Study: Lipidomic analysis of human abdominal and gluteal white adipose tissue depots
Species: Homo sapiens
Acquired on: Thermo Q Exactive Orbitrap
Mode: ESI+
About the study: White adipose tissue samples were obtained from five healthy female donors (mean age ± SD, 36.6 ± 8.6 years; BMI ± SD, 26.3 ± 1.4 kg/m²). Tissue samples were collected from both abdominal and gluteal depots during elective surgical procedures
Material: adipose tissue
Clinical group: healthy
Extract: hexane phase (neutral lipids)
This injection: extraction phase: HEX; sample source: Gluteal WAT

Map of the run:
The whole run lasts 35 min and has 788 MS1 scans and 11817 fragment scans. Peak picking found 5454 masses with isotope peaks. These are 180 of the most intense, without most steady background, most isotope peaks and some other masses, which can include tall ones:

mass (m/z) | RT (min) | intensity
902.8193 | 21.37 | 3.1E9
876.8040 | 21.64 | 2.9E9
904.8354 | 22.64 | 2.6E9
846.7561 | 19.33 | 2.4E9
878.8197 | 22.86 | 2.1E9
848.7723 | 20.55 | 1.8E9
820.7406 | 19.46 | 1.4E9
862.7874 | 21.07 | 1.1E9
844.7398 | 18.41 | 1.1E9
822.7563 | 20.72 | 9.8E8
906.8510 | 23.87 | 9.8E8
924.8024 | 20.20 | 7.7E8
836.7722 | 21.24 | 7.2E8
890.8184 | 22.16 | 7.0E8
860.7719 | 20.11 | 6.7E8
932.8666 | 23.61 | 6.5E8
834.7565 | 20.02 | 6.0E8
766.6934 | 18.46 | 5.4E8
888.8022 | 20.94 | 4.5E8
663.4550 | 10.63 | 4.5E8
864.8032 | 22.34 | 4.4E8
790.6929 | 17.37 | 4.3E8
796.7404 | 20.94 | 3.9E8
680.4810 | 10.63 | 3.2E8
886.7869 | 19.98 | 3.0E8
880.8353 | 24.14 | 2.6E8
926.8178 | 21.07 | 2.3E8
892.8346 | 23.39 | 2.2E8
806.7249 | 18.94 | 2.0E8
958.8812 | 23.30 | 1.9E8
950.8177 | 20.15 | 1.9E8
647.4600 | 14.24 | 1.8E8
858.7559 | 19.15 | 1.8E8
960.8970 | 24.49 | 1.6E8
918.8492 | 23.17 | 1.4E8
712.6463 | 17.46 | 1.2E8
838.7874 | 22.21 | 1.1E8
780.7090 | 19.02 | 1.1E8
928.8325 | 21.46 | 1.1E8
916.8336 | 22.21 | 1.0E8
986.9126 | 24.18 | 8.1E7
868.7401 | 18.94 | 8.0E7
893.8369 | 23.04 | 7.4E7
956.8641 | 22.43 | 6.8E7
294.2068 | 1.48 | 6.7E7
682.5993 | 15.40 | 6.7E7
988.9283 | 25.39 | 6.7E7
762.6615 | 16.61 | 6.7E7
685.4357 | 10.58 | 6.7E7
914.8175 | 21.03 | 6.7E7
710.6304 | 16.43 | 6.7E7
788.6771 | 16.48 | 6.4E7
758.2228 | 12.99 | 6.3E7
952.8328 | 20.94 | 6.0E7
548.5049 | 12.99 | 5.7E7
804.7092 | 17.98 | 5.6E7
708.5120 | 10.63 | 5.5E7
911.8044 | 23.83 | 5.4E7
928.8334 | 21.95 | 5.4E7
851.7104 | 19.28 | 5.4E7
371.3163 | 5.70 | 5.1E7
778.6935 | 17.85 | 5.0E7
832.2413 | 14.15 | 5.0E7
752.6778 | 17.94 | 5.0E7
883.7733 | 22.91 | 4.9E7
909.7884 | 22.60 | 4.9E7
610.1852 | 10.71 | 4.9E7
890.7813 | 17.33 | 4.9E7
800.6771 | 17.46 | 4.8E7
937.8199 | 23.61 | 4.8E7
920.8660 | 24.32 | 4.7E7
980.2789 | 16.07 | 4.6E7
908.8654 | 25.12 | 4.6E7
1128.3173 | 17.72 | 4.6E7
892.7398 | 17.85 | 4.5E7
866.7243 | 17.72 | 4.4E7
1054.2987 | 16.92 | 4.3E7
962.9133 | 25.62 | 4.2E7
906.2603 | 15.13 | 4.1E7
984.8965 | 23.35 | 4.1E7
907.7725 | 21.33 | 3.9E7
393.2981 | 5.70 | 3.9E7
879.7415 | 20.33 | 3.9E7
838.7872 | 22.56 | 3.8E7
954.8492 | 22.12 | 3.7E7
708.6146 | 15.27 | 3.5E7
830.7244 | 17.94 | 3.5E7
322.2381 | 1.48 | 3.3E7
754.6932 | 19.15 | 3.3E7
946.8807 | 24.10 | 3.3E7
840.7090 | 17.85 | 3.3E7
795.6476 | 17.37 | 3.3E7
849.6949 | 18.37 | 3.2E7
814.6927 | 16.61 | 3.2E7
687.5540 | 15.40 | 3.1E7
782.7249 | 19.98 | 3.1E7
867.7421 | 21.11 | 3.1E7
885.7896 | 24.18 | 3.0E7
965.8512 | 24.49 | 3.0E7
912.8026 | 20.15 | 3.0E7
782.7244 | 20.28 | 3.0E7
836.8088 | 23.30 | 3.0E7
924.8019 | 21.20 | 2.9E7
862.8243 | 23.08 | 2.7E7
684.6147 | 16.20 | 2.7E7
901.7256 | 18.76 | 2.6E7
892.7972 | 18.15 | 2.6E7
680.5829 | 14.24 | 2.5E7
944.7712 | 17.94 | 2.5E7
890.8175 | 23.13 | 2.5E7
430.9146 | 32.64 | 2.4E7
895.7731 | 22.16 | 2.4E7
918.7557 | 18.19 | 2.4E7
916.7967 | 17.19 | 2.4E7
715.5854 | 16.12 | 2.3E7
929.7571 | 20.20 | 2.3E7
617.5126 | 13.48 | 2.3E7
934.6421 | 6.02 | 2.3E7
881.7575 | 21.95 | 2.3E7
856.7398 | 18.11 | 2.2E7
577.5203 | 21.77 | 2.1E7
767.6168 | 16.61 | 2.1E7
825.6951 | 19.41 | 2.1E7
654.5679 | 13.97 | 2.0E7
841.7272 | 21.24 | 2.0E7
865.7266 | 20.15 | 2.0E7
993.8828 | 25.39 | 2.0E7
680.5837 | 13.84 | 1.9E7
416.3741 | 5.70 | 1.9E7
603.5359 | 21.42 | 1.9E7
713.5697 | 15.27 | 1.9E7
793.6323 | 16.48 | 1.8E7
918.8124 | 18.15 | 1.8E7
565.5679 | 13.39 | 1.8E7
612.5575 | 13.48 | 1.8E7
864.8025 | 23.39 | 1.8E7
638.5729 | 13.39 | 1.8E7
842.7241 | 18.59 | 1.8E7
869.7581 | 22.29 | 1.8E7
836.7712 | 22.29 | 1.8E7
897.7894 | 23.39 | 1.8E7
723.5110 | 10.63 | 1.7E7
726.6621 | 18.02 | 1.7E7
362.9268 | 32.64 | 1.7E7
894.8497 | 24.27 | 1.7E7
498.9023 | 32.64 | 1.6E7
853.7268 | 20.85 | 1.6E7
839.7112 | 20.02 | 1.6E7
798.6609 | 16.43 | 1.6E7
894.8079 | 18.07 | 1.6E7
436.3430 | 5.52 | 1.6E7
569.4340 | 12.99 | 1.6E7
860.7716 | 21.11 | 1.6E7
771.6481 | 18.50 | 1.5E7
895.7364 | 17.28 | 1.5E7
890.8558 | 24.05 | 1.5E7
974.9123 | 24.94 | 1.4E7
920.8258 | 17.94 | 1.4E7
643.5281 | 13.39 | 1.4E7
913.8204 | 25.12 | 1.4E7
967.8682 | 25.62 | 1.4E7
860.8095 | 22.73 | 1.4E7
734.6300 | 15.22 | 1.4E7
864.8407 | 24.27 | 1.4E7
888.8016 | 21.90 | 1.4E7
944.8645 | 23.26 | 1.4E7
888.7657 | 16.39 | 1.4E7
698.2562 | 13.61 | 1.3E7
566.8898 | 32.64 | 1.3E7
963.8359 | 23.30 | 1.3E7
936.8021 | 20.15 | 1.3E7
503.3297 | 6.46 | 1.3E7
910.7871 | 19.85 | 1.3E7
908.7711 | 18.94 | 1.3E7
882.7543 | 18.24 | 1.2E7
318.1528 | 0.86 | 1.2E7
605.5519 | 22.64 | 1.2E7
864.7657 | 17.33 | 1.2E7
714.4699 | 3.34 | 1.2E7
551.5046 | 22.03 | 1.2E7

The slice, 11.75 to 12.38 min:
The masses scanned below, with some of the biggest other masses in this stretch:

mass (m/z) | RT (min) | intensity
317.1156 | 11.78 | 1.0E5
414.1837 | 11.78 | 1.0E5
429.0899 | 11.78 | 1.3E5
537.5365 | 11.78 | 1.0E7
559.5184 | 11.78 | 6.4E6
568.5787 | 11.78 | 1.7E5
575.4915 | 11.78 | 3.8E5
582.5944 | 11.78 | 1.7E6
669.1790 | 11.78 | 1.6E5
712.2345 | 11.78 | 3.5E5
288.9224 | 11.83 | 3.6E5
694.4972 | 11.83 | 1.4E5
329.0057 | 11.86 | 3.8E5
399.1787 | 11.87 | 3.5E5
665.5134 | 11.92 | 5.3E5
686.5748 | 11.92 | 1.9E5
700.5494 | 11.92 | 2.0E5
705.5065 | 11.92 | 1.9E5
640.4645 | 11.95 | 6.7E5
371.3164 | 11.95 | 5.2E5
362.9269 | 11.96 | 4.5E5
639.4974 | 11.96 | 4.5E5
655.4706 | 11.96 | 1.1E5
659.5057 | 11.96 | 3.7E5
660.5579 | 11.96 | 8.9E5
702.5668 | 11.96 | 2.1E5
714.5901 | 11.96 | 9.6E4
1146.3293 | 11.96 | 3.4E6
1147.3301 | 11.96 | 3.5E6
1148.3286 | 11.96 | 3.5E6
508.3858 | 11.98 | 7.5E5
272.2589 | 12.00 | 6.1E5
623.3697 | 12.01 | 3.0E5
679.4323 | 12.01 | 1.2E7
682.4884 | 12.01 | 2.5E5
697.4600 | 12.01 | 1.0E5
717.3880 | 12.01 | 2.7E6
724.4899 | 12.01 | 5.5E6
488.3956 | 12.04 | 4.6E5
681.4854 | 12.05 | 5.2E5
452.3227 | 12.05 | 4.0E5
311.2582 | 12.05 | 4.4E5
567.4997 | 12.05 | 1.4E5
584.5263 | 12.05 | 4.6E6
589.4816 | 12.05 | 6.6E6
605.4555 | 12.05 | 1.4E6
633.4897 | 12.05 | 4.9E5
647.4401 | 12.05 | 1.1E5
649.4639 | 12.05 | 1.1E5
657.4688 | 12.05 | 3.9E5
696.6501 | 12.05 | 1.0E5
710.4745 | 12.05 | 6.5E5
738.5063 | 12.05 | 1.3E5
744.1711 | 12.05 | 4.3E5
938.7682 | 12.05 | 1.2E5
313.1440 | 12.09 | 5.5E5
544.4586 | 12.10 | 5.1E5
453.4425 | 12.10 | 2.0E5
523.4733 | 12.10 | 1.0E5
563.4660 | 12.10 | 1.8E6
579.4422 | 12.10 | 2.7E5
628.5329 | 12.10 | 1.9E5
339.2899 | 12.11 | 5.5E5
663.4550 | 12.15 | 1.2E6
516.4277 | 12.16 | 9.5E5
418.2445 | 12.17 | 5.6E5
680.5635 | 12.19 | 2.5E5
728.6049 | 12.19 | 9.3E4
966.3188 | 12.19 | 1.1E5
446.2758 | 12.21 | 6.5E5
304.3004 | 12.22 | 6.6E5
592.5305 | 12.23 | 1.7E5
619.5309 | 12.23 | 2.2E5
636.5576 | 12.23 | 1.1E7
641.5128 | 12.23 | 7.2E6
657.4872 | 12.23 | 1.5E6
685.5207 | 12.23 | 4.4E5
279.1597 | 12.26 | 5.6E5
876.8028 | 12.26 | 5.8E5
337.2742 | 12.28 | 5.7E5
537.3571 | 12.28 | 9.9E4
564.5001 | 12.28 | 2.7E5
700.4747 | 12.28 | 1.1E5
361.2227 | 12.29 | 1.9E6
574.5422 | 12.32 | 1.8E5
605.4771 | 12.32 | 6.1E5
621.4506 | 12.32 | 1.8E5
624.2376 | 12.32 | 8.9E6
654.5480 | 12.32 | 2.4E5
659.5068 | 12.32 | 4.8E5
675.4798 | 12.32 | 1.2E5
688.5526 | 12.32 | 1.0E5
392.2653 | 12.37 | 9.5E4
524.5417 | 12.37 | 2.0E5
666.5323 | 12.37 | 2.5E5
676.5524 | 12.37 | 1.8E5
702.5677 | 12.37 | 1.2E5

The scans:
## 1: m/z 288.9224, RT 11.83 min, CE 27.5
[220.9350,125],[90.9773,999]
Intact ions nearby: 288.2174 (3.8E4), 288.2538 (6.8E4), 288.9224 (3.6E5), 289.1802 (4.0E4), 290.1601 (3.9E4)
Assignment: Reads as inorganic or metal-containing ion. Estimated probability 0.80.

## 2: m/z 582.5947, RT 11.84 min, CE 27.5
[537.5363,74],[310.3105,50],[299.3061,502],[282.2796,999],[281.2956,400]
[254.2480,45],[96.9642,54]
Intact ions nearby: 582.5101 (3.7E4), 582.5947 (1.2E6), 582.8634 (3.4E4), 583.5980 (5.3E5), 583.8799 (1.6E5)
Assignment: [M+NH4]+ of C36H72N2O2; a weak lead is N-[2-(hexadecanoylamino)ethyl]octadecanamide, CCCCCCCCCCCCCCCCCC(=O)NCCNC(=O)CCCCCCCCCCCCCCC or something close to it. Estimated probability 0.65.
Annotated peaks: m/z 281.2956 C18H37N2+ | m/z 282.2796 C18H36NO+ | m/z 299.3061 C18H39N2O+ | m/z 537.5363 C34H69N2O2+ (loss of C2H7N)

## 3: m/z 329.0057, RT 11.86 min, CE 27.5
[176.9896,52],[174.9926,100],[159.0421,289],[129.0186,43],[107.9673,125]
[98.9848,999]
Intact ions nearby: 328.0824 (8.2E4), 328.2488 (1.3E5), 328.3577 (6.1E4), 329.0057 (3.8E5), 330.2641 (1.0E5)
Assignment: Best ion formula, uncertain: C9H19Cl3O4P+. The selected precursor is its M+2 isotope peak.

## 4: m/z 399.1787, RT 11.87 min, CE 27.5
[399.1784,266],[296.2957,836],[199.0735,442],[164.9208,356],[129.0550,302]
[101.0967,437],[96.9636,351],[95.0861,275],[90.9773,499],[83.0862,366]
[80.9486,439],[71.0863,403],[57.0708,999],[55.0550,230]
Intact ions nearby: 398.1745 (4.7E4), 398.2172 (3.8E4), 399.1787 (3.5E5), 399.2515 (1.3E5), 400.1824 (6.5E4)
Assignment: Likely Tributyl citrate, CCCCOC(=O)CC(O)(CC(=O)OCCCC)C(=O)OCCCC (C18H32O7, [M+K]+). Estimated probability 0.77. Likely class: Carboxylic acids and derivatives. This ion alone may not settle the call.
Annotated peaks: m/z 55.0550 C4H7+ | m/z 57.0708 C4H9+ | m/z 71.0863 C5H11+ | m/z 83.0862 C6H11+ | m/z 95.0861 C7H11+ | m/z 101.0967 C6H13O+ | m/z 129.0550 C6H9O3+ | m/z 199.0735 C8H16KO3+ | m/z 399.1784 C18H32KO7+ (precursor)

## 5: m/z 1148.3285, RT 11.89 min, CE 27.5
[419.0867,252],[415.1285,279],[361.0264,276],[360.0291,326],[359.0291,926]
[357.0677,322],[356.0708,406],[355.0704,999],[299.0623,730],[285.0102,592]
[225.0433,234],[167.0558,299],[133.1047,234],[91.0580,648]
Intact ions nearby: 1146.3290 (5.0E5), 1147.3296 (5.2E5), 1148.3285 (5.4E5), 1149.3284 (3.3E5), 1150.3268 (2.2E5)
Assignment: Reads as siloxane background ion. Estimated probability 0.95.

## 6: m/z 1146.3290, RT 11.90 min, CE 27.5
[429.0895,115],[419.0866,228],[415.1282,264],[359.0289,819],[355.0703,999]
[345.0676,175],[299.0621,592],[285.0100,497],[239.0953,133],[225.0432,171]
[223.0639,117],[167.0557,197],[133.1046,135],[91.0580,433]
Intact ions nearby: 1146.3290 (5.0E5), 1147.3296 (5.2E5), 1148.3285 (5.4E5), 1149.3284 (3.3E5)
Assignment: Reads as siloxane background ion. Estimated probability 0.95.

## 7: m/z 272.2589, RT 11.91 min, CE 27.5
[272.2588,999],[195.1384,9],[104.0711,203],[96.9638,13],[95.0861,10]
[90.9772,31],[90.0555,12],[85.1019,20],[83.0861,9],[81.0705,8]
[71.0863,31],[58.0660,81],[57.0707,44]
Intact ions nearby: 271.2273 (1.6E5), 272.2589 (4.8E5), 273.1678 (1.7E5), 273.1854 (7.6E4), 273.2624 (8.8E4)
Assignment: [M+H]+ of C16H33NO2; a weak lead is 2-(Dodecyldimethylammonio)acetate, CCCCCCCCCCCC[N+](C)(C)CC(=O)[O-] or something close to it. Estimated probability 0.68. Likely class: Carboxylic acids and derivatives.
Annotated peaks: m/z 57.0707 C4H9+ | m/z 58.0660 C3H8N+ | m/z 71.0863 C5H11+ | m/z 81.0705 C6H9+ | m/z 83.0861 C6H11+ (loss of C10H23NO2) | m/z 85.1019 C6H13+ (loss of C10H21NO2) | m/z 90.0555 C3H8NO2+ (loss of C13H26) | m/z 95.0861 C7H11+ | m/z 104.0711 C4H10NO2+ (loss of C12H24) | m/z 272.2588 C16H34NO2+ (precursor)

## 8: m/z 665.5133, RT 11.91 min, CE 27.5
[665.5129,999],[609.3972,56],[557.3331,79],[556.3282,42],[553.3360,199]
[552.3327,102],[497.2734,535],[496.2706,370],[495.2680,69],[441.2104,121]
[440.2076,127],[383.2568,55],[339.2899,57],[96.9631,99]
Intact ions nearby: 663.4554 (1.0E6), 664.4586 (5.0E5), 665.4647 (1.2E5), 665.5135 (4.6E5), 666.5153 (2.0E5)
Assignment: Ion formula C41H70NaO5+; adduct and structure open. This ion alone may not settle the call. Much of the strong signal is not assigned to this ion.

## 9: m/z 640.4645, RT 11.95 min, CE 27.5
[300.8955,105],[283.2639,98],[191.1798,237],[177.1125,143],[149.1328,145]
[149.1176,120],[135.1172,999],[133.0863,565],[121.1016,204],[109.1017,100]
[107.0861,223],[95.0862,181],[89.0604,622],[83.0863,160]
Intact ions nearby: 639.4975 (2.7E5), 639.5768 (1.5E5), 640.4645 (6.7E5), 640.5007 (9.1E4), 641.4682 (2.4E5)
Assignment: Best ion formula, uncertain: C32H66NO11+. This spectrum alone may not be enough to confirm it. Estimated probability 0.79.
Annotated peaks: m/z 83.0863 C6H11+ | m/z 89.0604 C4H9O2+ | m/z 95.0862 C7H11+ | m/z 107.0861 C8H11+ | m/z 109.1017 C8H13+ | m/z 133.0863 C6H13O3+ | m/z 177.1125 C8H17O4+ | m/z 191.1798 C14H23+ | m/z 283.2639 C18H35O2+

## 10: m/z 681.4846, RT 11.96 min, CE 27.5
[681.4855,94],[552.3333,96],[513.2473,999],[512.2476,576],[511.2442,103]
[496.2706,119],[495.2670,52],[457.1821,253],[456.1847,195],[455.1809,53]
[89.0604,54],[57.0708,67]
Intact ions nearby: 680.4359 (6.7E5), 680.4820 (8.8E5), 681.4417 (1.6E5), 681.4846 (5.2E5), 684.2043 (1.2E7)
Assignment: Ion formula C41H70KO5+; adduct and structure open. This ion alone may not settle the call. Much of the strong signal is not assigned to this ion.

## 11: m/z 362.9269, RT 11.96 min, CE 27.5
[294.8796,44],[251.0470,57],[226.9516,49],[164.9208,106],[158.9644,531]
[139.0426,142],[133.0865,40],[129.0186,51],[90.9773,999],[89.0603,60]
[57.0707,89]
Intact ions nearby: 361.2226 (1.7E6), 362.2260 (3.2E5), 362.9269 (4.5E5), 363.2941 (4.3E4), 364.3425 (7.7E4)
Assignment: Reads as salt cluster ion. Estimated probability 0.94.

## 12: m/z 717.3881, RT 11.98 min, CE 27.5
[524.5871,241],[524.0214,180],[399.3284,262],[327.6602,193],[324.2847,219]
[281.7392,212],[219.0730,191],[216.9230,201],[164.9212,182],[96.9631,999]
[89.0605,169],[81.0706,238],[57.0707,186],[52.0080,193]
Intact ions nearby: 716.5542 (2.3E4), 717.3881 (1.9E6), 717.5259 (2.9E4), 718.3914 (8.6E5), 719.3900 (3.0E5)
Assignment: Small ions: 89.0605 C4H9O2+, 81.0706 C6H9+, 57.0707 C4H9+. Possible markers: 89.0605 (polyethylene glycol unit). Formula: undetermined. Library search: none.

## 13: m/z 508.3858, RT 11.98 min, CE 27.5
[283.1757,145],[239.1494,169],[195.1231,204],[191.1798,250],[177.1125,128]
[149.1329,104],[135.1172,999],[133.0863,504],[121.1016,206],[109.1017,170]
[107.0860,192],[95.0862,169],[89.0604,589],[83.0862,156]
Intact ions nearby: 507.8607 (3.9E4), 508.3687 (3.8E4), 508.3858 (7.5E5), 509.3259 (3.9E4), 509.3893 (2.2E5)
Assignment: Ion C26H54NO8+, likely [M+NH4]+ of C26H50O8; structure open. Estimated probability 0.77.
Annotated peaks: m/z 83.0862 C6H11+ | m/z 89.0604 C4H9O2+ | m/z 95.0862 C7H11+ | m/z 107.0860 C8H11+ | m/z 109.1017 C8H13+ | m/z 133.0863 C6H13O3+ | m/z 177.1125 C8H17O4+ | m/z 191.1798 C14H23+ | m/z 195.1231 C8H19O5+ | m/z 239.1494 C10H23O6+ | m/z 283.1757 C12H27O7+

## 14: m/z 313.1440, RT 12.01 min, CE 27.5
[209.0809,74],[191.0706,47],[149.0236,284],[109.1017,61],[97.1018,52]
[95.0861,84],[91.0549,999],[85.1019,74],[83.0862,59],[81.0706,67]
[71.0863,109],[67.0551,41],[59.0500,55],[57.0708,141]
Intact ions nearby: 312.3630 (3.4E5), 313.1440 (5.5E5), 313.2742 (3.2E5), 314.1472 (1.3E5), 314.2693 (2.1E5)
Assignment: [M+H]+ of C19H20O4; probably Benzyl butyl phthalate, CCCCOC(=O)c1ccccc1C(=O)OCc1ccccc1 or a near isomer. Estimated probability 0.88. Likely class: Benzene and substituted derivatives. The spectrum may be mixed.
Annotated peaks: m/z 57.0708 C4H9+ | m/z 59.0500 C3H7O+ | m/z 67.0551 C5H7+ | m/z 71.0863 C5H11+ | m/z 81.0706 C6H9+ | m/z 83.0862 C6H11+ | m/z 85.1019 C6H13+ | m/z 91.0549 C7H7+ | m/z 95.0861 C7H11+ | m/z 97.1018 C7H13+ | m/z 109.1017 C8H13+ | m/z 149.0236 C8H5O3+ (loss of C11H16O) | m/z 191.0706 C11H11O3+ (loss of C8H10O) | m/z 209.0809 C11H13O4+ (loss of C8H8)

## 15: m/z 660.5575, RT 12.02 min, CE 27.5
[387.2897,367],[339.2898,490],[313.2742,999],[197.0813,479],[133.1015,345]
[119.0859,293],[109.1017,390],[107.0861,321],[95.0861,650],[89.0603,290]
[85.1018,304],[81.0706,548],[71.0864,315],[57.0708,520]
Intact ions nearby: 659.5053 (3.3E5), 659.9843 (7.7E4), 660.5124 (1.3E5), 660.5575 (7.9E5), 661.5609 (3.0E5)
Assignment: Best ion formula, uncertain: C41H74NO5+.
Annotated peaks: m/z 57.0708 C4H9+ | m/z 71.0864 C5H11+ | m/z 81.0706 C6H9+ | m/z 85.1018 C6H13+ | m/z 95.0861 C7H11+ | m/z 107.0861 C8H11+ | m/z 109.1017 C8H13+ | m/z 119.0859 C9H11+ | m/z 133.1015 C10H13+ | m/z 197.0813 C10H13O4+ | m/z 313.2742 C19H37O3+ | m/z 339.2898 C21H39O3+

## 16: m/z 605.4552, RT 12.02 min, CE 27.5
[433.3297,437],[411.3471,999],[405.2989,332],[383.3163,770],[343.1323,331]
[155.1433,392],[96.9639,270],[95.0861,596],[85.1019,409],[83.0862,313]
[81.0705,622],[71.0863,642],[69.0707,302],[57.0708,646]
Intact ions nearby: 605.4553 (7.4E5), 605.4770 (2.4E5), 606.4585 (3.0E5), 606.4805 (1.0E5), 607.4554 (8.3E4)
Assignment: Ion formula C35H66KO5+; adduct and structure open. Estimated probability 0.96. Likely class: Glycerolipids. This ion alone may not settle the call.
Annotated peaks: m/z 57.0708 C4H9+ | m/z 69.0707 C5H9+ | m/z 71.0863 C5H11+ | m/z 81.0705 C6H9+ | m/z 83.0862 C6H11+ | m/z 85.1019 C6H13+ | m/z 95.0861 C7H11+ | m/z 155.1433 C10H19O+ | m/z 383.3163 C23H43O4+

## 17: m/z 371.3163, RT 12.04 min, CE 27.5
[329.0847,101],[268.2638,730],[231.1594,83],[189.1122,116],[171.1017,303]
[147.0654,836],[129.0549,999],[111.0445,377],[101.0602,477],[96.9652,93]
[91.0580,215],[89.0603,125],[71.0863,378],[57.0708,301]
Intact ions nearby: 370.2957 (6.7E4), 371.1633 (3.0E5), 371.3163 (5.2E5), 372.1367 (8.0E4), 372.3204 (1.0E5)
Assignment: Tentatively Di(2-ethylhexyl) adipate, CCCCC(CC)COC(=O)CCCCC(=O)OCC(CC)CCCC (C22H42O4, [M+H]+). Estimated probability 0.67. Likely class: Fatty Acyls. The spectrum may be mixed.
Annotated peaks: m/z 57.0708 C4H9+ | m/z 71.0863 C5H11+ | m/z 101.0602 C5H9O2+ | m/z 111.0445 C6H7O2+ | m/z 129.0549 C6H9O3+ | m/z 147.0654 C6H11O4+ | m/z 171.1017 C9H15O3+ | m/z 189.1122 C9H17O4+ (loss of C13H26) | m/z 231.1594 C12H23O4+ (loss of C10H20)
Structure candidates for C22H42O4 [M+H]+, most likely first: Di(2-ethylhexyl) adipate, CCCCC(CC)COC(=O)CCCCC(=O)OCC(CC)CCCC, p=67% | Dioctyl adipate, CCCCCCCCOC(=O)CCCCC(=O)OCCCCCCCC, p=8% | something else, p=25%

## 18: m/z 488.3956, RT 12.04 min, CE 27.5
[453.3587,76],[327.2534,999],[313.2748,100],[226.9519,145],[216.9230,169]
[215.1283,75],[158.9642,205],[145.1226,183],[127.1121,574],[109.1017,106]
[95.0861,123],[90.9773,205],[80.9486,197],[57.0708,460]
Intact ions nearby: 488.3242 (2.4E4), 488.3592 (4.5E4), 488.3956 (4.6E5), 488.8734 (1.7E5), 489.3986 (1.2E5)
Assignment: Best ion formula, uncertain: C27H54NO6+.
Annotated peaks: m/z 57.0708 C4H9+ | m/z 95.0861 C7H11+ | m/z 109.1017 C8H13+ | m/z 127.1121 C8H15O+ | m/z 145.1226 C8H17O2+ | m/z 215.1283 C11H19O4+ | m/z 313.2748 C19H37O3+ (loss of C8H17NO3) | m/z 327.2534 C19H35O4+ (loss of C8H19NO2) | m/z 453.3587 C27H49O5+ (loss of H2O + NH3)

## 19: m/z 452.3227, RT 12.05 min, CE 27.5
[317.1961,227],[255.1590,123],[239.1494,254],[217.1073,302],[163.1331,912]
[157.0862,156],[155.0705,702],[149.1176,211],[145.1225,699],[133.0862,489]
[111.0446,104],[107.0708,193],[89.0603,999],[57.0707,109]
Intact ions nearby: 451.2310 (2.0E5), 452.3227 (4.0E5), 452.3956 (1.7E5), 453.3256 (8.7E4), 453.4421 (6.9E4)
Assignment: Likely Bis[2-(2-butoxyethoxy)ethyl] hexandioate, CCCCOCCOCCOC(=O)CCCCC(=O)OCCOCCOCCCC (C22H42O8, [M+NH4]+). Estimated probability 0.72.
Annotated peaks: m/z 57.0707 C4H9+ | m/z 89.0603 C4H9O2+ | m/z 107.0708 C4H11O3+ | m/z 111.0446 C6H7O2+ | m/z 133.0862 C6H13O3+ | m/z 145.1225 C8H17O2+ | m/z 155.0705 C8H11O3+ | m/z 157.0862 C8H13O3+ | m/z 163.1331 C8H19O3+ | m/z 217.1073 C10H17O5+ | m/z 239.1494 C10H23O6+
Structure candidates for C22H42O8 [M+NH4]+, most likely first: Bis[2-(2-butoxyethoxy)ethyl] hexandioate, CCCCOCCOCCOC(=O)CCCCC(=O)OCCOCCOCCCC, p=72% | something else, p=28%

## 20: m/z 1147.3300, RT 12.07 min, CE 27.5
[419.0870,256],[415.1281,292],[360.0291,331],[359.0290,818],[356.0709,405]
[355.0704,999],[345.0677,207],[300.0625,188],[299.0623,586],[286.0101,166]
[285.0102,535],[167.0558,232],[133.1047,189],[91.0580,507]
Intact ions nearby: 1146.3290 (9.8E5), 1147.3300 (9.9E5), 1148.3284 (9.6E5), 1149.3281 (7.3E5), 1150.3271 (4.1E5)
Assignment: Reads as siloxane background ion. Estimated probability 0.95.

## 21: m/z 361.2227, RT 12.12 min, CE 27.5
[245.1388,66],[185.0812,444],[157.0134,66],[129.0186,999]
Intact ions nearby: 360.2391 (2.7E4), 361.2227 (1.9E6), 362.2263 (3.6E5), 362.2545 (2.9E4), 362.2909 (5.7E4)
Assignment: [M+H]+, C18H32O7, CCCCOC(=O)CC(O)(CC(=O)OCCCC)C(=O)OCCCC, Tributyl citrate [level 2]. (Organic acids and derivatives / Carboxylic acids and derivatives).
Annotated peaks: m/z 129.0186 C5H5O4+ | m/z 157.0134 C6H5O5+ | m/z 185.0812 C9H13O4+ (loss of C9H20O3)

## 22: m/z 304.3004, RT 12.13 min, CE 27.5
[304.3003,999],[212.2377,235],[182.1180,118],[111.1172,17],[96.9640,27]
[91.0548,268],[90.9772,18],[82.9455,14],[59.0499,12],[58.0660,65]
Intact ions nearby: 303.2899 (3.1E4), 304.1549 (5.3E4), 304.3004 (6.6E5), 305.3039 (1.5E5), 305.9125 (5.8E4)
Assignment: [M]+ of C21H38N: Benzododecinium, CCCCCCCCCCCC[N+](C)(C)Cc1ccccc1, or an isomer much like it. Estimated probability 0.99. Likely class: Benzene and substituted derivatives.
Annotated peaks: m/z 58.0660 C3H8N+ | m/z 91.0548 C7H7+ | m/z 111.1172 C8H15+ (loss of C13H23N) | m/z 212.2377 C14H30N+ (loss of C7H8) | m/z 304.3003 C21H38N+ (precursor)

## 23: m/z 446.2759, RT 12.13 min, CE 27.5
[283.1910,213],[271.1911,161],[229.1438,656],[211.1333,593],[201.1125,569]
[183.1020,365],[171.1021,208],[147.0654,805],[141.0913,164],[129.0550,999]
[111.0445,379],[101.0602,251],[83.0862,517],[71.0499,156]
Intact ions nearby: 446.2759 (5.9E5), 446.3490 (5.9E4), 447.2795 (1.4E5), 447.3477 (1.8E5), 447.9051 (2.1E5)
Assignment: Ion C22H40NO8+, likely [M+NH4]+ of C22H36O8; structure open. Estimated probability 0.92.
Annotated peaks: m/z 71.0499 C4H7O+ | m/z 83.0862 C6H11+ | m/z 101.0602 C5H9O2+ | m/z 111.0445 C6H7O2+ | m/z 129.0550 C6H9O3+ | m/z 141.0913 C8H13O2+ | m/z 147.0654 C6H11O4+ | m/z 171.1021 C9H15O3+ | m/z 183.1020 C10H15O3+ | m/z 201.1125 C10H17O4+ | m/z 211.1333 C12H19O3+ | m/z 229.1438 C12H21O4+ | m/z 271.1911 C15H27O4+ (loss of C7H13NO4) | m/z 283.1910 C16H27O4+ (loss of C6H13NO4)
Structure candidates for C22H36O8 [M+NH4]+, most likely first: O=C1CCCCC(=O)OCCCCOC(=O)CCCCC(=O)OCCCCCCO1 (in silico), p=9% | CC1(C)COC(=O)CCCCC(=O)OCC(C)(C)COC(=O)CCCCC(=O)OC1, p=4% | O=C1CCCCCCC(=O)OCCCCOC(=O)CCCCC(=O)OCCCCO1 (in silico), p=3% | something else, p=84%

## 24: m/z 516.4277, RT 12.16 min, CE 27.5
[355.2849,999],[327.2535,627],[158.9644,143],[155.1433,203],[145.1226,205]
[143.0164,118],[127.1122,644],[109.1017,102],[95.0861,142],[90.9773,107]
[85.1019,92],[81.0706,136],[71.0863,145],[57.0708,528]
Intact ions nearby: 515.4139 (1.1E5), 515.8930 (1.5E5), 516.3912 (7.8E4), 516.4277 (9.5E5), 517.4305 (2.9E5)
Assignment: Ion C29H58NO6+, likely [M+NH4]+ of C29H54O6; structure open. Estimated probability 0.98. Likely class: Glycerolipids.
Annotated peaks: m/z 57.0708 C4H9+ | m/z 71.0863 C5H11+ | m/z 81.0706 C6H9+ | m/z 85.1019 C6H13+ | m/z 95.0861 C7H11+ | m/z 109.1017 C8H13+ | m/z 127.1122 C8H15O+ | m/z 145.1226 C8H17O2+ | m/z 155.1433 C10H19O+ | m/z 327.2535 C19H35O4+ (loss of C10H23NO2) | m/z 355.2849 C21H39O4+ (loss of C8H19NO2)

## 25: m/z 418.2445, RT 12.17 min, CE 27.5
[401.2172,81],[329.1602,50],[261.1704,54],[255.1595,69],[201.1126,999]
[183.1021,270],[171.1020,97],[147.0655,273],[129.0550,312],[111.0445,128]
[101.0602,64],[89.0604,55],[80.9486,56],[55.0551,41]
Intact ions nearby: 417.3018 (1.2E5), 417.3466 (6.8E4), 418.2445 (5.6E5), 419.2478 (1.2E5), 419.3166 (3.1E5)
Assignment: Ion formula C20H36NO8+; adduct and structure open. Estimated probability 1.00.
Annotated peaks: m/z 55.0551 C4H7+ | m/z 89.0604 C4H9O2+ | m/z 101.0602 C5H9O2+ | m/z 111.0445 C6H7O2+ | m/z 129.0550 C6H9O3+ | m/z 147.0655 C6H11O4+ | m/z 171.1020 C9H15O3+ | m/z 183.1021 C10H15O3+ | m/z 201.1126 C10H17O4+ | m/z 255.1595 C14H23O4+ (loss of C6H13NO4) | m/z 261.1704 C13H25O5+ (loss of C7H11NO3) | m/z 329.1602 C16H25O7+ (loss of C4H11NO)

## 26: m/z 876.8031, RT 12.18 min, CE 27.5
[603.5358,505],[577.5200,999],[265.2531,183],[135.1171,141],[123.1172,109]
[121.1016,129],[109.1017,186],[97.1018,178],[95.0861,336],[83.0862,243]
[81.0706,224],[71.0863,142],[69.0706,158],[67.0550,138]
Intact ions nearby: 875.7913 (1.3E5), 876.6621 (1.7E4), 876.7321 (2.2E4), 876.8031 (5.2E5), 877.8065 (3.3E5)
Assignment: triacylglycerol; TG 52:2; C55H102O6; [M+NH4]+.
Annotated peaks: m/z 67.0550 C5H7+ | m/z 69.0706 C5H9+ | m/z 71.0863 C5H11+ | m/z 81.0706 C6H9+ | m/z 83.0862 C6H11+ | m/z 95.0861 C7H11+ | m/z 97.1018 C7H13+ | m/z 109.1017 C8H13+ | m/z 265.2531 C18H33O+ | m/z 577.5200 C37H69O4+ | m/z 603.5358 C39H71O4+

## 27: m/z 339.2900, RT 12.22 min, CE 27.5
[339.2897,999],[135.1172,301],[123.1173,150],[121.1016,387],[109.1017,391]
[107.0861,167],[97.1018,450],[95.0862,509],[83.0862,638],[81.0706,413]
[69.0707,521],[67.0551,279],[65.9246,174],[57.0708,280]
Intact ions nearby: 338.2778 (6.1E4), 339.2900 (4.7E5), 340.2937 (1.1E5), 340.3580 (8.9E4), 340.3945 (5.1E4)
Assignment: Ion formula C21H39O3+; adduct and structure open. Estimated probability 1.00. Likely class: Glycerolipids.
Annotated peaks: m/z 57.0708 C4H9+ | m/z 67.0551 C5H7+ | m/z 69.0707 C5H9+ | m/z 81.0706 C6H9+ | m/z 83.0862 C6H11+ | m/z 95.0862 C7H11+ | m/z 97.1018 C7H13+ | m/z 107.0861 C8H11+ | m/z 109.1017 C8H13+ | m/z 339.2897 C21H39O3+ (precursor)

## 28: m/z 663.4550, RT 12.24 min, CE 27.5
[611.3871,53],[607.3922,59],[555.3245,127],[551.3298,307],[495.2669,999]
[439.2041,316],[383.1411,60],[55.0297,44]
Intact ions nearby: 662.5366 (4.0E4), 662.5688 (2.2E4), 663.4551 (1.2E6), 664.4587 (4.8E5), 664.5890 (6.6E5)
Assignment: Putatively Tris(2,4-di-tert-butylphenyl)phosphate (C42H63O4P, [M+H]+): C(C)(C)(C)c1cc(C(C)(C)C)ccc1OP(=O)(Oc1ccc(C(C)(C)C)cc1C(C)(C)C)Oc1ccc(C(C)(C)C)cc1C(C)(C)C. (Organic phosphoric acids and derivatives).
Annotated peaks: m/z 383.1411 C22H24O4P+ | m/z 439.2041 C26H32O4P+ | m/z 495.2669 C30H40O4P+ (loss of C12H24) | m/z 551.3298 C34H48O4P+ (loss of C8H16) | m/z 607.3922 C38H56O4P+ (loss of C4H8)

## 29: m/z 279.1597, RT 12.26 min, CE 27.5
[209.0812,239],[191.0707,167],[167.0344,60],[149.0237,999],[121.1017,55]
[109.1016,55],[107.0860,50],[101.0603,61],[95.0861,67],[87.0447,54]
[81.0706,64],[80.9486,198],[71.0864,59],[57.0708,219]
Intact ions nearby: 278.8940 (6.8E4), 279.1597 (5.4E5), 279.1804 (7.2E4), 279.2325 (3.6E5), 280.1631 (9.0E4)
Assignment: Ion C16H23O4+, likely [M+H]+ of C16H22O4; structure open. Estimated probability 0.96. Likely class: Benzene and substituted derivatives.
Annotated peaks: m/z 57.0708 C4H9+ | m/z 71.0864 C5H11+ | m/z 81.0706 C6H9+ (loss of C10H14O4) | m/z 87.0447 C4H7O2+ (loss of C12H16O2) | m/z 95.0861 C7H11+ (loss of C9H12O4) | m/z 101.0603 C5H9O2+ (loss of C11H14O2) | m/z 107.0860 C8H11+ (loss of C8H12O4) | m/z 109.1016 C8H13+ (loss of C8H10O4) | m/z 149.0237 C8H5O3+ (loss of C8H18O) | m/z 167.0344 C8H7O4+ (loss of C8H16) | m/z 191.0707 C11H11O3+ (loss of C5H12O) | m/z 209.0812 C11H13O4+ (loss of C5H10)
Structure candidates for C16H22O4 [M+H]+, most likely first: 2-O-pentan-2-yl 1-O-propyl benzene-1,2-dicarboxylate, CCCOC(=O)c1ccccc1C(=O)OC(C)CCC, p=6% | Dibutyl phthalate, CCCCOC(=O)c1ccccc1C(=O)OCCCC, p=4% | Diisobutyl phthalate, CC(C)COC(=O)c1ccccc1C(=O)OCC(C)C, p=3% | something else, p=87%

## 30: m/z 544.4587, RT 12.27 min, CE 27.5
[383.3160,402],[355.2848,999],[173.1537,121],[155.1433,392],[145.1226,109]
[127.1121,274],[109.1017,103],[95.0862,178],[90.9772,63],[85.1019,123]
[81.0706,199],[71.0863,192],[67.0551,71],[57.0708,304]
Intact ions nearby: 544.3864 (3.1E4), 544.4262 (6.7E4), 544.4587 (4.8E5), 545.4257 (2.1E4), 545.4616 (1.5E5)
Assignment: Ion C31H62NO6+, likely [M+NH4]+ of C31H58O6; structure open. Estimated probability 0.98. Likely class: Glycerolipids.
Annotated peaks: m/z 57.0708 C4H9+ | m/z 67.0551 C5H7+ | m/z 71.0863 C5H11+ | m/z 81.0706 C6H9+ | m/z 85.1019 C6H13+ | m/z 95.0862 C7H11+ | m/z 109.1017 C8H13+ | m/z 127.1121 C8H15O+ | m/z 145.1226 C8H17O2+ | m/z 155.1433 C10H19O+ | m/z 173.1537 C10H21O2+ | m/z 355.2848 C21H39O4+ (loss of C10H23NO2) | m/z 383.3160 C23H43O4+ (loss of C8H19NO2)

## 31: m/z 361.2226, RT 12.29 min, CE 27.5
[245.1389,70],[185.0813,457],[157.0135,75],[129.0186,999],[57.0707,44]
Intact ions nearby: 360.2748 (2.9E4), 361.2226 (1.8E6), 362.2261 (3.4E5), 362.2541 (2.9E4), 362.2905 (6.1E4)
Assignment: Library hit: Tributyl citrate; C18H32O7; [M+H]+; CCCCOC(=O)CC(O)(CC(=O)OCCCC)C(=O)OCCCC. Class: Organic acids and derivatives / Carboxylic acids and derivatives.
Annotated peaks: m/z 57.0707 C4H9+ | m/z 129.0186 C5H5O4+ | m/z 157.0135 C6H5O5+ | m/z 185.0813 C9H13O4+ (loss of C9H20O3)

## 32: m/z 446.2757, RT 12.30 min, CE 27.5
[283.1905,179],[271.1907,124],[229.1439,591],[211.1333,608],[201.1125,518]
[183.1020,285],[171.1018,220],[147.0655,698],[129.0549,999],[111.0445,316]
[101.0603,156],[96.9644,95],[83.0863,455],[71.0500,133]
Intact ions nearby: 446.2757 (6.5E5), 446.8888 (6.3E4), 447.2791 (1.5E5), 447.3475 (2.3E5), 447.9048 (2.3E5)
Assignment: Ion C22H40NO8+, likely [M+NH4]+ of C22H36O8; structure open. Estimated probability 0.92.
Annotated peaks: m/z 71.0500 C4H7O+ | m/z 83.0863 C6H11+ | m/z 101.0603 C5H9O2+ | m/z 111.0445 C6H7O2+ | m/z 129.0549 C6H9O3+ | m/z 147.0655 C6H11O4+ | m/z 171.1018 C9H15O3+ | m/z 183.1020 C10H15O3+ | m/z 201.1125 C10H17O4+ | m/z 211.1333 C12H19O3+ | m/z 229.1439 C12H21O4+ | m/z 271.1907 C15H27O4+ (loss of C7H13NO4)
Structure candidates for C22H36O8 [M+NH4]+, most likely first: O=C1CCCCC(=O)OCCCCOC(=O)CCCCC(=O)OCCCCCCO1 (in silico), p=9% | CC1(C)COC(=O)CCCCC(=O)OCC(C)(C)COC(=O)CCCCC(=O)OC1, p=4% | O=C1CCCCCCC(=O)OCCCCOC(=O)CCCCC(=O)OCCCCO1 (in silico), p=3% | something else, p=84%

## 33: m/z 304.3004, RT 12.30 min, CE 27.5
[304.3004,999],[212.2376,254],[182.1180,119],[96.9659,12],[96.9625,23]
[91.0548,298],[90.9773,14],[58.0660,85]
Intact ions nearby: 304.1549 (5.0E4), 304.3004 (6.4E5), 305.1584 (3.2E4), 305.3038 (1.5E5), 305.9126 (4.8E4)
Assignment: [M]+ of C21H38N: Benzododecinium, CCCCCCCCCCCC[N+](C)(C)Cc1ccccc1, or an isomer much like it. Estimated probability 0.99. Likely class: Benzene and substituted derivatives.
Annotated peaks: m/z 58.0660 C3H8N+ | m/z 91.0548 C7H7+ | m/z 212.2376 C14H30N+ (loss of C7H8) | m/z 304.3004 C21H38N+ (precursor)

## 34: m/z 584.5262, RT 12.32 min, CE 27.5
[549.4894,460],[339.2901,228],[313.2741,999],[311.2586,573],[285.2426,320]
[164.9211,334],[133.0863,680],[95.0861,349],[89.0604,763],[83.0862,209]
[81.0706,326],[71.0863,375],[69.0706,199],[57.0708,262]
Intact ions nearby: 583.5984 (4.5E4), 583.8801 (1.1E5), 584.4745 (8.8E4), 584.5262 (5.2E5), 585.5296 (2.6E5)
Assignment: This mass peaks at the same time as that of scan 16, and together they fit one molecule, C35H66O5, as [M+K]+ there and [M+NH4]+ here. DG 32:1, C35H66O5, [M+NH4]+; diacylglycerol by its class-specific fragments.
Annotated peaks: m/z 57.0708 C4H9+ | m/z 69.0706 C5H9+ | m/z 71.0863 C5H11+ | m/z 81.0706 C6H9+ | m/z 83.0862 C6H11+ | m/z 95.0861 C7H11+ | m/z 311.2586 C19H35O3+ | m/z 313.2741 C19H37O3+ | m/z 339.2901 C21H39O3+ | m/z 549.4894 C35H65O4+ (loss of H2O + NH3)

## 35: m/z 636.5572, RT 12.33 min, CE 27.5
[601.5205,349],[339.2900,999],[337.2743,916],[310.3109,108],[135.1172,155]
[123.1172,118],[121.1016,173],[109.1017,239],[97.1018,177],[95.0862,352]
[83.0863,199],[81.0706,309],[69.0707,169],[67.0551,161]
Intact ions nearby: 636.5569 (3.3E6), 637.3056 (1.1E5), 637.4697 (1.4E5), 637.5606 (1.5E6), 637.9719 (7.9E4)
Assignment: Level 3: DG 18:1_18:2 | C39H70O5 | [M+NH4]+.
Annotated peaks: m/z 67.0551 C5H7+ | m/z 69.0707 C5H9+ | m/z 81.0706 C6H9+ | m/z 83.0863 C6H11+ | m/z 95.0862 C7H11+ | m/z 97.1018 C7H13+ | m/z 109.1017 C8H13+ | m/z 310.3109 C20H40NO+ | m/z 337.2743 C21H37O3+ | m/z 339.2900 C21H39O3+ | m/z 601.5205 C39H69O4+ (loss of H2O + NH3)

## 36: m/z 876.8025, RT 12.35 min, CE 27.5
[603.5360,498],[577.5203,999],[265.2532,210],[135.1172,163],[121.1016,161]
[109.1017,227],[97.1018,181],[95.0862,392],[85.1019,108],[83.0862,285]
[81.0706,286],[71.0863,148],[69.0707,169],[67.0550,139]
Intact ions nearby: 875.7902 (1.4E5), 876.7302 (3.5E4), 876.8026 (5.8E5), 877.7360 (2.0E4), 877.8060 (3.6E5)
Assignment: Lipid: TG 52:2 (C55H102O6, [M+NH4]+). Sum composition; the individual chains are not resolved.
Annotated peaks: m/z 67.0550 C5H7+ | m/z 69.0707 C5H9+ | m/z 71.0863 C5H11+ | m/z 81.0706 C6H9+ | m/z 83.0862 C6H11+ | m/z 85.1019 C6H13+ | m/z 95.0862 C7H11+ | m/z 97.1018 C7H13+ | m/z 109.1017 C8H13+ | m/z 265.2532 C18H33O+ | m/z 577.5203 C37H69O4+ | m/z 603.5360 C39H71O4+

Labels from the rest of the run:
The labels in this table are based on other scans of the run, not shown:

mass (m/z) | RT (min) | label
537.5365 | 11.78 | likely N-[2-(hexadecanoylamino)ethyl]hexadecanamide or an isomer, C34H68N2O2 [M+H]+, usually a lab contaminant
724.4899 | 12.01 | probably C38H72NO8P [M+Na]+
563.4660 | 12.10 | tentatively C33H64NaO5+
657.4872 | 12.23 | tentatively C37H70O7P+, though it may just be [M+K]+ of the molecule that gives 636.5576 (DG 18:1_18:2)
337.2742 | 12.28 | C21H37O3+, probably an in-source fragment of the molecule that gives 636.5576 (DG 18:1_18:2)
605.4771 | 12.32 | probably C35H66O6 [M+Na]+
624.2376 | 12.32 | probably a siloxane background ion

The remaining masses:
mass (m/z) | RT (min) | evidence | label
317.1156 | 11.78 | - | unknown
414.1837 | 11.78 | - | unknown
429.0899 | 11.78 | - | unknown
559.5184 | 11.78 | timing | probably [M+Na]+ of the molecule that gives 537.5365 (likely N-[2-(hexadecanoylamino)ethyl]hexadecanamide or an isomer), usually a lab contaminant
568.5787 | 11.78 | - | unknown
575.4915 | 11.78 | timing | probably [M+K]+ of the molecule that gives 537.5365 (likely N-[2-(hexadecanoylamino)ethyl]hexadecanamide or an isomer), usually a lab contaminant
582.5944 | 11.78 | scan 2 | tentatively N-[2-(hexadecanoylamino)ethyl]octadecanamide or an isomer, C36H72N2O2 [M+NH4]+, usually a lab contaminant
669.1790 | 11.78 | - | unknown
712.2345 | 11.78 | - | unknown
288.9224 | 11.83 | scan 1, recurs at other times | probably an inorganic or metal-containing ion (perhaps background, or a peak's tail)
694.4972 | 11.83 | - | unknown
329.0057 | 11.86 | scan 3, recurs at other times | perhaps an isotope peak of C9H19Cl3O4P+ (perhaps background, or a peak's tail)
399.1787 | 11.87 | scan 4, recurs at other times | likely Tributyl citrate, C18H32O7 [M+K]+, usually a lab contaminant (perhaps background, or a peak's tail)
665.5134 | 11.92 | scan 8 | probably C41H70NaO5+ (the spectrum may be mixed)
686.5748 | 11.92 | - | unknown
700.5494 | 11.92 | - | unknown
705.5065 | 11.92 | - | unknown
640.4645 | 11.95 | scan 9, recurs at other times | tentatively C32H66NO11+ (perhaps background, or a peak's tail)
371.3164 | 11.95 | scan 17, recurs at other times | tentatively Di(2-ethylhexyl) adipate, C22H42O4 [M+H]+ (the spectrum may be mixed), usually a lab contaminant (perhaps background, or a peak's tail)
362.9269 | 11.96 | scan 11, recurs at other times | probably a salt cluster ion (perhaps background, or a peak's tail)
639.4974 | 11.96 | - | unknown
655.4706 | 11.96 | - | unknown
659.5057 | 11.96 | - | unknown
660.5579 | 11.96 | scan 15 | tentatively C41H74NO5+
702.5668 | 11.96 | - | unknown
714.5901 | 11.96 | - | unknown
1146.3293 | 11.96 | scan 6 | probably a siloxane background ion
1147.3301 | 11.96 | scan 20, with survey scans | probably an isotope peak of 1146.3293
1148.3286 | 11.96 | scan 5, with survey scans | probably an isotope peak of 1146.3293
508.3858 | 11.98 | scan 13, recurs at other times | probably C26H50O8 [M+NH4]+ (perhaps background, or a peak's tail)
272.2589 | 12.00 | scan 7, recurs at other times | tentatively 2-(Dodecyldimethylammonio)acetate or an isomer, C16H33NO2 [M+H]+, usually a lab contaminant (perhaps background, or a peak's tail)
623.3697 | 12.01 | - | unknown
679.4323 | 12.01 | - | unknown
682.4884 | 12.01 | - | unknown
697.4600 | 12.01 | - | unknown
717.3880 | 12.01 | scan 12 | unknown
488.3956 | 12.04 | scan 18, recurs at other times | tentatively C27H54NO6+ (perhaps background, or a peak's tail)
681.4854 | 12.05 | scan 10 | probably C41H70KO5+ (the spectrum may be mixed)
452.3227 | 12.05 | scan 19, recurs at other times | likely Bis[2-(2-butoxyethoxy)ethyl] hexandioate, C22H42O8 [M+NH4]+, usually a lab contaminant (perhaps background, or a peak's tail)
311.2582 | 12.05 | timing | probably an in-source fragment of the molecule that gives 584.5263 (DG 32:1)
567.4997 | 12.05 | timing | probably [M+H]+ of the molecule that gives 584.5263 (DG 32:1)
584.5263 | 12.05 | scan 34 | DG 32:1, C35H66O5 [M+NH4]+
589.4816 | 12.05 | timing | probably [M+Na]+ of the molecule that gives 584.5263 (DG 32:1)
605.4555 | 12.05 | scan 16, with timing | probably [M+K]+ of the molecule that gives 584.5263 (DG 32:1)
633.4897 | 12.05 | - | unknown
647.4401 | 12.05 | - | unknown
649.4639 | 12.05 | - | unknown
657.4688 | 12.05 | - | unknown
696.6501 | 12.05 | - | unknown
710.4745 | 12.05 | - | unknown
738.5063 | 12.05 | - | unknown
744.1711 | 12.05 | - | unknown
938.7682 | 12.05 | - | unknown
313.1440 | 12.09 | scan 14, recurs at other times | likely Benzyl butyl phthalate or an isomer, C19H20O4 [M+H]+ (the spectrum may be mixed), usually a lab contaminant (perhaps background, or a peak's tail)
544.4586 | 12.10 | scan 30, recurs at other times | probably C31H58O6 [M+NH4]+ (perhaps background, or a peak's tail)
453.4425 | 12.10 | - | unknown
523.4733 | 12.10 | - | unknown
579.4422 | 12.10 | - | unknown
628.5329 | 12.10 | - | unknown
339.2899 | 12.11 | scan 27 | C21H39O3+
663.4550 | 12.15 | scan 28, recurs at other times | putatively Tris(2,4-di-tert-butylphenyl)phosphate, C42H63O4P [M+H]+, usually a lab contaminant (perhaps background, or a peak's tail)
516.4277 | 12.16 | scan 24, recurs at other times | probably C29H54O6 [M+NH4]+ (perhaps background, or a peak's tail)
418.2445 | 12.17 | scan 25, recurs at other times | C20H36NO8+ (perhaps background, or a peak's tail)
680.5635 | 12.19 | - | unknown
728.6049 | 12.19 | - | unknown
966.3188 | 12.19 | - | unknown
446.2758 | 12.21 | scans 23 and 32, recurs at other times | probably C22H36O8 [M+NH4]+ (perhaps background, or a peak's tail)
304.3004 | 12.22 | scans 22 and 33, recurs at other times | Benzododecinium or an isomer, C21H38N [M]+, usually a lab contaminant (perhaps background, or a peak's tail)
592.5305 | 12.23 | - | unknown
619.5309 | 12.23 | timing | probably [M+H]+ of the molecule that gives 636.5576 (DG 18:1_18:2)
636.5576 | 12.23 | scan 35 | DG 18:1_18:2, C39H70O5 [M+NH4]+
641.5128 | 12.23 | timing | probably [M+Na]+ of the molecule that gives 636.5576 (DG 18:1_18:2)
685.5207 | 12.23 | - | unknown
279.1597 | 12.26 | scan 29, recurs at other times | probably C16H22O4 [M+H]+ (perhaps background, or a peak's tail)
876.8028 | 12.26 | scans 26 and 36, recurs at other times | TG 52:2, C55H102O6 [M+NH4]+ (perhaps background, or a peak's tail)
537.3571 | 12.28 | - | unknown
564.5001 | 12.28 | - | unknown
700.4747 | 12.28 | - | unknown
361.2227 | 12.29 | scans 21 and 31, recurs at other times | putatively Tributyl citrate, C18H32O7 [M+H]+, usually a lab contaminant (perhaps background, or a peak's tail)
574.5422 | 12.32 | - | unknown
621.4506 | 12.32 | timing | probably [M+K]+ of the molecule that gives 605.4771 (C35H66O6)
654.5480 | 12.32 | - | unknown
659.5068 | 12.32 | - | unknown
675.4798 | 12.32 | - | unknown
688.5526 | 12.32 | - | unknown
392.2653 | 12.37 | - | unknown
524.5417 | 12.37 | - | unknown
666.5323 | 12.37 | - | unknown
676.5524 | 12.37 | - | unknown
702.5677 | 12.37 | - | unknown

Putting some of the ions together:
- At 11.78 min, 3 masses probably come from one molecule, likely N-[2-(hexadecanoylamino)ethyl]hexadecanamide or an isomer (C34H68N2O2), usually a lab contaminant: 537.5365 [M+H]+, 559.5184 [M+Na]+ and 575.4915 [M+K]+.
- At 12.05 min, 5 masses probably come from one molecule, DG 32:1 (C35H66O5): 584.5263 [M+NH4]+, 567.4997 [M+H]+, 589.4816 [M+Na]+, 605.4555 [M+K]+ and 311.2582 fragment.
- At 12.23 min, 4 masses probably come from one molecule, DG 18:1_18:2 (C39H70O5): 636.5576 [M+NH4]+, 619.5309 [M+H]+, 641.5128 [M+Na]+ and 337.2742 fragment.
- At 12.32 min, 2 masses probably come from one molecule, C35H66O6: 605.4771 [M+Na]+ and 621.4506 [M+K]+.